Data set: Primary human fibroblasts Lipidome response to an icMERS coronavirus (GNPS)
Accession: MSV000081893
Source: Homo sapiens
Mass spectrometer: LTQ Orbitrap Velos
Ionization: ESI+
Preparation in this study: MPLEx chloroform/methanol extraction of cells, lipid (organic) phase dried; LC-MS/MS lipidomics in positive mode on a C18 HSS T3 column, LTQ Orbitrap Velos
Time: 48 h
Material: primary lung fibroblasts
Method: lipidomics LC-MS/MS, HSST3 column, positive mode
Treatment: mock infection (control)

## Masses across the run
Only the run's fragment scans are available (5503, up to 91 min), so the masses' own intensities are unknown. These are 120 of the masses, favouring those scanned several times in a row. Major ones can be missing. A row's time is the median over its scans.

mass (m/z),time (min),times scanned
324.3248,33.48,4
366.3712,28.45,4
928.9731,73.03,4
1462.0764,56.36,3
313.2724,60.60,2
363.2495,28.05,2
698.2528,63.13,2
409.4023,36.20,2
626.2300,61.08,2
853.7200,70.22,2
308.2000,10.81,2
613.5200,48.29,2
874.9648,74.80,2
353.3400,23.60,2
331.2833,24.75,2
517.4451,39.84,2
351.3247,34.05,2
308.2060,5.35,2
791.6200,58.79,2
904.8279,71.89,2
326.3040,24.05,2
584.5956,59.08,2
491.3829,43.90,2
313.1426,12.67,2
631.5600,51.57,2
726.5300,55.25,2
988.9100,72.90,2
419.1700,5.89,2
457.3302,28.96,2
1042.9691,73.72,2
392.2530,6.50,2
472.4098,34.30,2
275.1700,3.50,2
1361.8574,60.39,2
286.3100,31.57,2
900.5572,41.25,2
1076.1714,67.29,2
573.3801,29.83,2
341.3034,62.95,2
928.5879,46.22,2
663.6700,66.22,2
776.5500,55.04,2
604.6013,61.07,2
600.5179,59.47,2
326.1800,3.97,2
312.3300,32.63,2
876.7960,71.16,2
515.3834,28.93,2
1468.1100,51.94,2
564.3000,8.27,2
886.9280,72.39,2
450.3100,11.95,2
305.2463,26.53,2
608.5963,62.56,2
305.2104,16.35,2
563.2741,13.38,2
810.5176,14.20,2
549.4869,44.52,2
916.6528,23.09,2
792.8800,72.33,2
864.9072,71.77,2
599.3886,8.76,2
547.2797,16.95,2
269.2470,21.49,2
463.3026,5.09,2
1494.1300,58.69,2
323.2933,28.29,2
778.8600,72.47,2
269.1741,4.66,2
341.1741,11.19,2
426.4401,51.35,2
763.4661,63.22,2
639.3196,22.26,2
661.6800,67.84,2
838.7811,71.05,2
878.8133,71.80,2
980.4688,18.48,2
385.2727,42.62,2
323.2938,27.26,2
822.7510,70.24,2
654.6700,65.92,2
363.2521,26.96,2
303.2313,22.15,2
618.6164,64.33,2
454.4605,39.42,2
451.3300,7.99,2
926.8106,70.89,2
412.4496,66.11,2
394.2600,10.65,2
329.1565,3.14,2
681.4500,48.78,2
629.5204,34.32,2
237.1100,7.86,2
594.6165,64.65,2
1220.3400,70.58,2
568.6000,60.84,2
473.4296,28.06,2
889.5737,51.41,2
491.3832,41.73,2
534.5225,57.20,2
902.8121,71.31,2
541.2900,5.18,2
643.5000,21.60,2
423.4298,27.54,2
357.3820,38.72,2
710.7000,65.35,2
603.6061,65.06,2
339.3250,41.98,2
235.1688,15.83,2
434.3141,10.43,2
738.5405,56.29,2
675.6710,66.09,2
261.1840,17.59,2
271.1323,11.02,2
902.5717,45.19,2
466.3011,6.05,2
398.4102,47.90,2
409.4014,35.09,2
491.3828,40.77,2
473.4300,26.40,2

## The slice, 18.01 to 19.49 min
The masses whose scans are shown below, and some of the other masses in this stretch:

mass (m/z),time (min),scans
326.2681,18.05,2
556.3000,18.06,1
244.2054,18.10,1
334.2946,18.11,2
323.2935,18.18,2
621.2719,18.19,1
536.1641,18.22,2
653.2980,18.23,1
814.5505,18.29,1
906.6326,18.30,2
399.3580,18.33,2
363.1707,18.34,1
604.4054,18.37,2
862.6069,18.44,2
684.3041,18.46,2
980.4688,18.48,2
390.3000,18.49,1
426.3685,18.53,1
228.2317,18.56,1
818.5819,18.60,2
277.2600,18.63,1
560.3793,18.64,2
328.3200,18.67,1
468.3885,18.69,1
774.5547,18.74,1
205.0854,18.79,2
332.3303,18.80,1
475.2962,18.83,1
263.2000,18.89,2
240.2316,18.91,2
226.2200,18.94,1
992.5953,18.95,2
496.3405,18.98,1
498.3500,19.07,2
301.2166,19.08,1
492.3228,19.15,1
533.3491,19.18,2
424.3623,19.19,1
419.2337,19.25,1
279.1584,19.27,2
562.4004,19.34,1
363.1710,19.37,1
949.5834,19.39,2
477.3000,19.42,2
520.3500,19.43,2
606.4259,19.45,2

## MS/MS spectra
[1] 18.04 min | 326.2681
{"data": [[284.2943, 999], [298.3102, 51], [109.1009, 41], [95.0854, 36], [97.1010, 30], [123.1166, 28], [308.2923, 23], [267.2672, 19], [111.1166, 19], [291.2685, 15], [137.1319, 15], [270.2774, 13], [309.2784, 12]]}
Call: Tentative composition C19H36NO3+. A better scan would help confirm this. Much of the strong signal is not assigned to this ion.

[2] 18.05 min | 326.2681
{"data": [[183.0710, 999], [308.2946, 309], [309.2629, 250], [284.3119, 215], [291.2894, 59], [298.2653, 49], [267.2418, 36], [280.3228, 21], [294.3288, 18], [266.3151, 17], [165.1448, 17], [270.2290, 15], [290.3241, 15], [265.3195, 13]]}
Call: Tentative composition C19H36NO3+. A better scan would help confirm this. Much of the strong signal is not assigned to this ion.

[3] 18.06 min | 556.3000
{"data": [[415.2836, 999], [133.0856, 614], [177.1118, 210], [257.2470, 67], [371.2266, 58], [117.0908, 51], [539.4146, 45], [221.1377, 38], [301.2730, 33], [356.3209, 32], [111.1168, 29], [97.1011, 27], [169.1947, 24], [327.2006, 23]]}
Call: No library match. No formula scored well. Mass differences fit C2H8NO4P to 415.2836. Fragments with one fitting formula: 117.0908 C6H13O2+.

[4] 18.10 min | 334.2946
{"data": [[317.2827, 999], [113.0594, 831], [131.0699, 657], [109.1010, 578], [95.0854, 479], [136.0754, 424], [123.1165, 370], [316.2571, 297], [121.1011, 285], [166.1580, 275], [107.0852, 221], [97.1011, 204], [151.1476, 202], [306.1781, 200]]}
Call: Tentative composition C18H40NO4+. A better scan would help confirm this. (p = 0.77).
Peak formulas, by exact mass:
  m/z 166.1580 C11H20N+
  m/z 151.1476 C11H19+
  m/z 131.0699 C6H11O3+
  m/z 123.1165 C9H15+
  m/z 121.1011 C9H13+
  m/z 113.0594 C6H9O2+
  m/z 109.1010 C8H13+
  m/z 107.0852 C8H11+
  m/z 97.1011 C7H13+
  m/z 95.0854 C7H11+

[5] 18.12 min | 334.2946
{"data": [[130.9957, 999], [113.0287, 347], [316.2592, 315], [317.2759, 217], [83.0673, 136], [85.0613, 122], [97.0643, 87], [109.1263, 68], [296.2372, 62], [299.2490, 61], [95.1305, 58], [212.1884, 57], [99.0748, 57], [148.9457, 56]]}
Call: Tentative composition C18H40NO4+. A better scan would help confirm this. Much of the strong signal is not assigned to this ion.

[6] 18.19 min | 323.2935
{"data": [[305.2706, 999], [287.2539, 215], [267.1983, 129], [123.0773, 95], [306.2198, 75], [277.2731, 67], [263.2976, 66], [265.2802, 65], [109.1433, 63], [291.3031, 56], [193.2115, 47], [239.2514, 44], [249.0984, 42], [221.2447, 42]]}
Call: Composition C21H39O2+; not identified further. A better scan would help confirm this. Much of the strong signal is not assigned to this ion.

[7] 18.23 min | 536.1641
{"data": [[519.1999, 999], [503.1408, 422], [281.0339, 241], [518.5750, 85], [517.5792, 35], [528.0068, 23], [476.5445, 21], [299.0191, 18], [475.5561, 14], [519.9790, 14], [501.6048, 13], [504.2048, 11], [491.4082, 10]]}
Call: Likely siloxane background ion. A better scan would help confirm this. (p = 0.93)

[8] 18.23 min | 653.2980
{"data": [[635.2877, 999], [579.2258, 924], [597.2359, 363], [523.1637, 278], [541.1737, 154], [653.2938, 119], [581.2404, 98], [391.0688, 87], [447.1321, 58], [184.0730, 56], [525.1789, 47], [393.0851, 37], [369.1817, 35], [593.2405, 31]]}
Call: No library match. Candidate ion formulas, none certain: C40H42N2NaO5+, score 0.68; C42H41N2O5+, score 0.17. The first would be C40H42N2O5 as [M+Na]+. Under C40H42N2NaO5+: assigned ions: 635.2877 C40H40N2NaO4+, 597.2359 C36H34N2NaO5+, 579.2258 C36H32N2NaO4+, 541.1737 C32H26N2NaO5+, 523.1637 C32H24N2NaO4+. Mass differences fit H2O to 635.2877, C4H8 to 597.2359.

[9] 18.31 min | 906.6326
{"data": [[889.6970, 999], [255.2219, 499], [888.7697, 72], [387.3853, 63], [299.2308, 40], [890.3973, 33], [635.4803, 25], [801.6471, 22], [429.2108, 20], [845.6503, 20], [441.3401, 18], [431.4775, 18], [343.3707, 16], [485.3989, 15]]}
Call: Tentative composition C44H92NO17+. A better scan would help confirm this. Much of the strong signal is not assigned to this ion.

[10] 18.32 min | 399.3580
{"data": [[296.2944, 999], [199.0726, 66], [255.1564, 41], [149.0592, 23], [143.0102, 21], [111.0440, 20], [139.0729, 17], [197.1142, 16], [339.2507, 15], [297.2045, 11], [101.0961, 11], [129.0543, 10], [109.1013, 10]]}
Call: [M+H]+ of C23H46N2O3; probably pendecamaine, CCCCCCCCCCCCCCCC(=O)NCCC[N+](C)(C)CC(=O)[O-] or a near isomer. (p = 0.81). Class: Carboxylic acids and derivatives.
Peak formulas, by exact mass:
  m/z 296.2944 C19H38NO+

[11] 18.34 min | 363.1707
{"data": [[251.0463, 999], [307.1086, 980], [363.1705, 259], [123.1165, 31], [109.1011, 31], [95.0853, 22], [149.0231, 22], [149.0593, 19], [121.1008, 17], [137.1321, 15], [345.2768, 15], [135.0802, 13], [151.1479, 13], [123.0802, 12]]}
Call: Ion C20H28O4P+, likely [M+H]+ of C20H27O4P; structure open. (p = 0.71). Class: Organic phosphoric acids and derivatives.
Candidates for C20H27O4P [M+H]+, with the chance of each:
  28% bis(4-tert-butylphenyl) hydrogen phosphate, CC(C)(C)c1ccc(OP(=O)(O)Oc2ccc(C(C)(C)C)cc2)cc1
  8% bis(2-tert-butylphenyl) hydrogen phosphate, CC(C)(C)c1ccccc1OP(=O)(O)Oc1ccccc1C(C)(C)C
  64% none of these
Peak formulas, by exact mass:
  m/z 363.1705 C20H28O4P+ (precursor)
  m/z 307.1086 C16H20O4P+ loss of C4H8
  m/z 251.0463 C12H12O4P+

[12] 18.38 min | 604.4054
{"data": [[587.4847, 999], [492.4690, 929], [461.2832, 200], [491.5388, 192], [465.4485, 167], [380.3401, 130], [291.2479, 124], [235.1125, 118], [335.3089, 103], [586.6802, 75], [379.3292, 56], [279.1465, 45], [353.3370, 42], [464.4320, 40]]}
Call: Tentative composition C31H58NO10+. A better scan would help confirm this. Much of the strong signal is not assigned to this ion.

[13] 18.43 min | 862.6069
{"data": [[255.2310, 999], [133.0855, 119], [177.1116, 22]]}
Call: Tentatively CCCCCCCCCCCCCC(=O)OCCOCCOCCOCCOCCOCCOCCOCCOCCOCCOCCOCCOCCOCCO or a related isomer (C42H84O16, [M+NH4]+). (p = 0.52). Class: Fatty Acyls.
Candidates for C42H84O16 [M+NH4]+, with the chance of each:
  45% CCCCCCCCCCCCCC(=O)OCCOCCOCCOCCOCCOCCOCCOCCOCCOCCOCCOCCOCCOCCO
  55% none of these
Peak formulas, by exact mass:
  m/z 255.2310 C16H31O2+
  m/z 133.0855 C6H13O3+

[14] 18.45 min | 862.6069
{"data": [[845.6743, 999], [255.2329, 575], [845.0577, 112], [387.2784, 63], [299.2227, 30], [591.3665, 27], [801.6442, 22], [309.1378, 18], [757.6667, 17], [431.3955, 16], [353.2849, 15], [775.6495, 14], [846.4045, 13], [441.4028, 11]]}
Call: Tentative composition C42H88NO16+. A better scan would help confirm this. Much of the strong signal is not assigned to this ion.

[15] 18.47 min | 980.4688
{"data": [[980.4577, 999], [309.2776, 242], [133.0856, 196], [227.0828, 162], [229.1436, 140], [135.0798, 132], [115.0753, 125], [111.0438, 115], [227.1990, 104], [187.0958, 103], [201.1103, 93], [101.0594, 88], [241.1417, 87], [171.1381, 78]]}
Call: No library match. No formula scored well. Fragments with one fitting formula: 171.1381 C10H19O2+, 115.0753 C6H11O2+.

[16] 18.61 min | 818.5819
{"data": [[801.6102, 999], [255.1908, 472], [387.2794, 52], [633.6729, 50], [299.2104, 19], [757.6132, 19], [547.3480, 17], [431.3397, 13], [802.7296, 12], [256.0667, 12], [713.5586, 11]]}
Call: Composition C40H84NO15+; not identified further. A better scan would help confirm this. Much of the strong signal is not assigned to this ion.

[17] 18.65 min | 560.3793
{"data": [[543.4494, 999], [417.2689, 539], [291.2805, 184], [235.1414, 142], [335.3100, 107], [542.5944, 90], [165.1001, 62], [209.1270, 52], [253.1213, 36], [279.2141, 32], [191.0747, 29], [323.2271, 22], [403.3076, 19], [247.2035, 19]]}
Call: Tentative composition C29H54NO9+. A better scan would help confirm this. Much of the strong signal is not assigned to this ion.

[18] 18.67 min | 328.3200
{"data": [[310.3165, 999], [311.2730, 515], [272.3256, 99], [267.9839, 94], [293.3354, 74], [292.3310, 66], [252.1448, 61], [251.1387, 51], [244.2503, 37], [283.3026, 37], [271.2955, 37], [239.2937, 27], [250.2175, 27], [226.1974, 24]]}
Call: Tentative composition C20H42NO2+. Much of the strong signal is not assigned to this ion.

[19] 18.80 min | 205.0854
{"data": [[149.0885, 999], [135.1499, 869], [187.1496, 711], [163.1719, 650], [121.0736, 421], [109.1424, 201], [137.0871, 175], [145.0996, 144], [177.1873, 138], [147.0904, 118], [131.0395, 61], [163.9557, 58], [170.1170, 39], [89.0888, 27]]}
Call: Composition C12H13O3+; not identified further. A better scan would help confirm this. Much of the strong signal is not assigned to this ion.

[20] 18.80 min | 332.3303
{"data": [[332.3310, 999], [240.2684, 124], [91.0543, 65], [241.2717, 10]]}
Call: Benzyl-dimethyl-tetradecylammonium, CCCCCCCCCCCCCC[N+](C)(C)Cc1ccccc1 or a close isomer (C23H42N, [M]+). (p = 0.97). Class: Benzene and substituted derivatives.
Peak formulas, by exact mass:
  m/z 332.3310 C23H42N+ (precursor)
  m/z 240.2684 C16H34N+ loss of C7H8
  m/z 91.0543 C7H7+

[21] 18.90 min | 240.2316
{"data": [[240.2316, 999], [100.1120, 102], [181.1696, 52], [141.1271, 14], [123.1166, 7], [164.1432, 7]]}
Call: Ion C15H30NO+, likely [M+H]+ of C15H29NO; structure open. (p = 0.76).
Peak formulas, by exact mass:
  m/z 240.2316 C15H30NO+ (precursor)
  m/z 141.1271 C9H17O+ loss of C6H13N
  m/z 123.1166 C9H15+
  m/z 100.1120 C6H14N+

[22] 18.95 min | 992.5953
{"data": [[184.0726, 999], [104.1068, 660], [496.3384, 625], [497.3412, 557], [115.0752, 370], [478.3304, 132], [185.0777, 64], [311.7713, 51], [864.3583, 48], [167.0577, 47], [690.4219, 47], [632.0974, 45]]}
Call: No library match. No formula scored well. Fragments with one fitting formula: 115.0752 C6H11O2+, 104.1068 C5H14NO+.

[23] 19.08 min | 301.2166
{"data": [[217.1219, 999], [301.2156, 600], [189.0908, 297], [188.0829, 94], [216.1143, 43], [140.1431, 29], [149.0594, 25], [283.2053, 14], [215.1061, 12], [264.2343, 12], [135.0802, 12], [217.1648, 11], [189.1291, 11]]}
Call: Ion C20H29O2+, likely [M+H]+ of C20H28O2; structure open. (p = 0.86).
Peak formulas, by exact mass:
  m/z 301.2156 C20H29O2+ (precursor)
  m/z 217.1219 C14H17O2+ loss of C6H12
  m/z 189.0908 C12H13O2+

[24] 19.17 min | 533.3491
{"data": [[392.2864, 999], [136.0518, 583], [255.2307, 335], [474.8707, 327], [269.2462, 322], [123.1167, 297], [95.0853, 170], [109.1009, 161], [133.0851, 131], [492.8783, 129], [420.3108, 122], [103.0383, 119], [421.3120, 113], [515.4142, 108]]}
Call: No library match. No formula scored well. Fragments with one fitting formula: 123.1167 C9H15+, 109.1009 C8H13+, 103.0383 C4H7O3+, 95.0853 C7H11+.

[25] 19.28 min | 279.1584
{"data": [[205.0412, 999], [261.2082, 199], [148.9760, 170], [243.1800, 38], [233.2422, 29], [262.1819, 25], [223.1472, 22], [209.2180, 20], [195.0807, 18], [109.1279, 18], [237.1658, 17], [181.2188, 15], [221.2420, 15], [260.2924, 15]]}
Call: Composition C16H23O4+; not identified further. A better scan would help confirm this. Much of the strong signal is not assigned to this ion.

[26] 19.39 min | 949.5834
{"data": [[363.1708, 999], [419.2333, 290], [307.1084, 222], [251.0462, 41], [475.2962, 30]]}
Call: Tentative composition C56H87O8P2+. (p = 0.76).
Peak formulas, by exact mass:
  m/z 307.1084 C16H20O4P+
  m/z 251.0462 C12H12O4P+

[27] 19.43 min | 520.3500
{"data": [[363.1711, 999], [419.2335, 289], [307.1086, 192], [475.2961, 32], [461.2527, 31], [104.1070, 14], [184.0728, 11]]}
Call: Ion C30H51NO4P+, likely [M+NH4]+ of C30H47O4P; structure open. (p = 0.75).
Candidates for C30H47O4P [M+NH4]+, with the chance of each:
  37% bis(2,4-ditert-butylphenyl) ethyl phosphate, CCOP(=O)(Oc1ccc(C(C)(C)C)cc1C(C)(C)C)Oc1ccc(C(C)(C)C)cc1C(C)(C)C
  63% none of these
Peak formulas, by exact mass:
  m/z 419.2335 C24H36O4P+
  m/z 363.1711 C20H28O4P+
  m/z 307.1086 C16H20O4P+

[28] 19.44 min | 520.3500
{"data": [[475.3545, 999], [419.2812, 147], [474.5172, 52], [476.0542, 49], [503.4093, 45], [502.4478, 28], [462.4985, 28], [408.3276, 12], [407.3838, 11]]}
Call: Tentative composition C30H51NO4P+. A better scan would help confirm this. (p = 0.73)

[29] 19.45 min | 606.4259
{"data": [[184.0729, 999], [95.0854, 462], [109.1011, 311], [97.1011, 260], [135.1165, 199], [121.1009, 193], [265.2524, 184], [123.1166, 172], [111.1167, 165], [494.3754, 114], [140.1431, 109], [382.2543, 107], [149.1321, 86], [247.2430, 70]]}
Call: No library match. Candidate ion formulas, none certain: C35H61NO5P+, score 0.23. Fragments with one fitting formula: 149.1321 C11H17+, 140.1431 C9H18N+, 135.1165 C10H15+, 123.1166 C9H15+, 121.1009 C9H13+, 111.1167 C8H15+, 109.1011 C8H13+, 97.1011 C7H13+, 95.0854 C7H11+.

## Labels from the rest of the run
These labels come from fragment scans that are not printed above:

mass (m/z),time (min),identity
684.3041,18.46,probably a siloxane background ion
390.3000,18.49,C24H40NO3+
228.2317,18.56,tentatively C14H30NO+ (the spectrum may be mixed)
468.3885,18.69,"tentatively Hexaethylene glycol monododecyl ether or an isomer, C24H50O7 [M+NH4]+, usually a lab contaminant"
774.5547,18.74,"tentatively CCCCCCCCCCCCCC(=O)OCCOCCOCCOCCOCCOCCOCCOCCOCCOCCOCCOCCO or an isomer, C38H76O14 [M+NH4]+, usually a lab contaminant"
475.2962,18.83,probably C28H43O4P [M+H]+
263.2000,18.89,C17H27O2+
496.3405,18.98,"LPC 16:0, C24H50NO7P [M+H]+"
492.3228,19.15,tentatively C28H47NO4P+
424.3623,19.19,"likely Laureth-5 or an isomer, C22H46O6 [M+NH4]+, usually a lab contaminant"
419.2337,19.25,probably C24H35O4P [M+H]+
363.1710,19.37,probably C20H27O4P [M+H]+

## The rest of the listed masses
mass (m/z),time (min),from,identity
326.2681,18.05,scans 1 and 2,"tentatively C19H36NO3+ (the spectrum may be mixed), in a PEG-type series, so probably a contaminant"
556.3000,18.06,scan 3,unknown
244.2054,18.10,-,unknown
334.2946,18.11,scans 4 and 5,tentatively C18H40NO4+
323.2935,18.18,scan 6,probably C21H39O2+ (the spectrum may be mixed)
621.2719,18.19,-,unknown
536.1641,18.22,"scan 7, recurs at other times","probably a siloxane background ion (perhaps background, or a peak's tail)"
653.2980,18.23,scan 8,unknown
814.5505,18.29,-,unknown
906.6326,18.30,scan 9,tentatively C44H92NO17+ (the spectrum may be mixed)
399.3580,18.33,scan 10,"likely pendecamaine or an isomer, C23H46N2O3 [M+H]+, usually a lab contaminant"
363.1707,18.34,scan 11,probably C20H27O4P [M+H]+
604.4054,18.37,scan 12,tentatively C31H58NO10+ (the spectrum may be mixed)
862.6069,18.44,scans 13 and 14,"tentatively CCCCCCCCCCCCCC(=O)OCCOCCOCCOCCOCCOCCOCCOCCOCCOCCOCCOCCOCCOCCO or an isomer, C42H84O16 [M+NH4]+, usually a lab contaminant"
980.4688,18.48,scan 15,unknown
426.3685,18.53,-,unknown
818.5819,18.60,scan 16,probably C40H84NO15+ (the spectrum may be mixed)
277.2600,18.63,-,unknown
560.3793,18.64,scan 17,tentatively C29H54NO9+ (the spectrum may be mixed)
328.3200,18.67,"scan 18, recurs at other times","tentatively C20H42NO2+ (the spectrum may be mixed) (perhaps background, or a peak's tail)"
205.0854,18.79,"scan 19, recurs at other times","probably C12H13O3+ (the spectrum may be mixed) (perhaps background, or a peak's tail)"
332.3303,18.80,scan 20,"Benzyl-dimethyl-tetradecylammonium or an isomer, C23H42N [M]+, usually a lab contaminant"
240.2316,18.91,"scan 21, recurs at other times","probably C15H29NO [M+H]+ (perhaps background, or a peak's tail)"
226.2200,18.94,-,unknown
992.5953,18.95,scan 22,unknown
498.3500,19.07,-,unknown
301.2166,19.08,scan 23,probably C20H28O2 [M+H]+
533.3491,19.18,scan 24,unknown
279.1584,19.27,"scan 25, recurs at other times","probably C16H23O4+ (the spectrum may be mixed) (perhaps background, or a peak's tail)"
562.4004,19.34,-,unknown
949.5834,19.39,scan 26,tentatively C56H87O8P2+
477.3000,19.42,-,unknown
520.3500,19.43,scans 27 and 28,probably C30H47O4P [M+NH4]+
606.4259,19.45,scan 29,unknown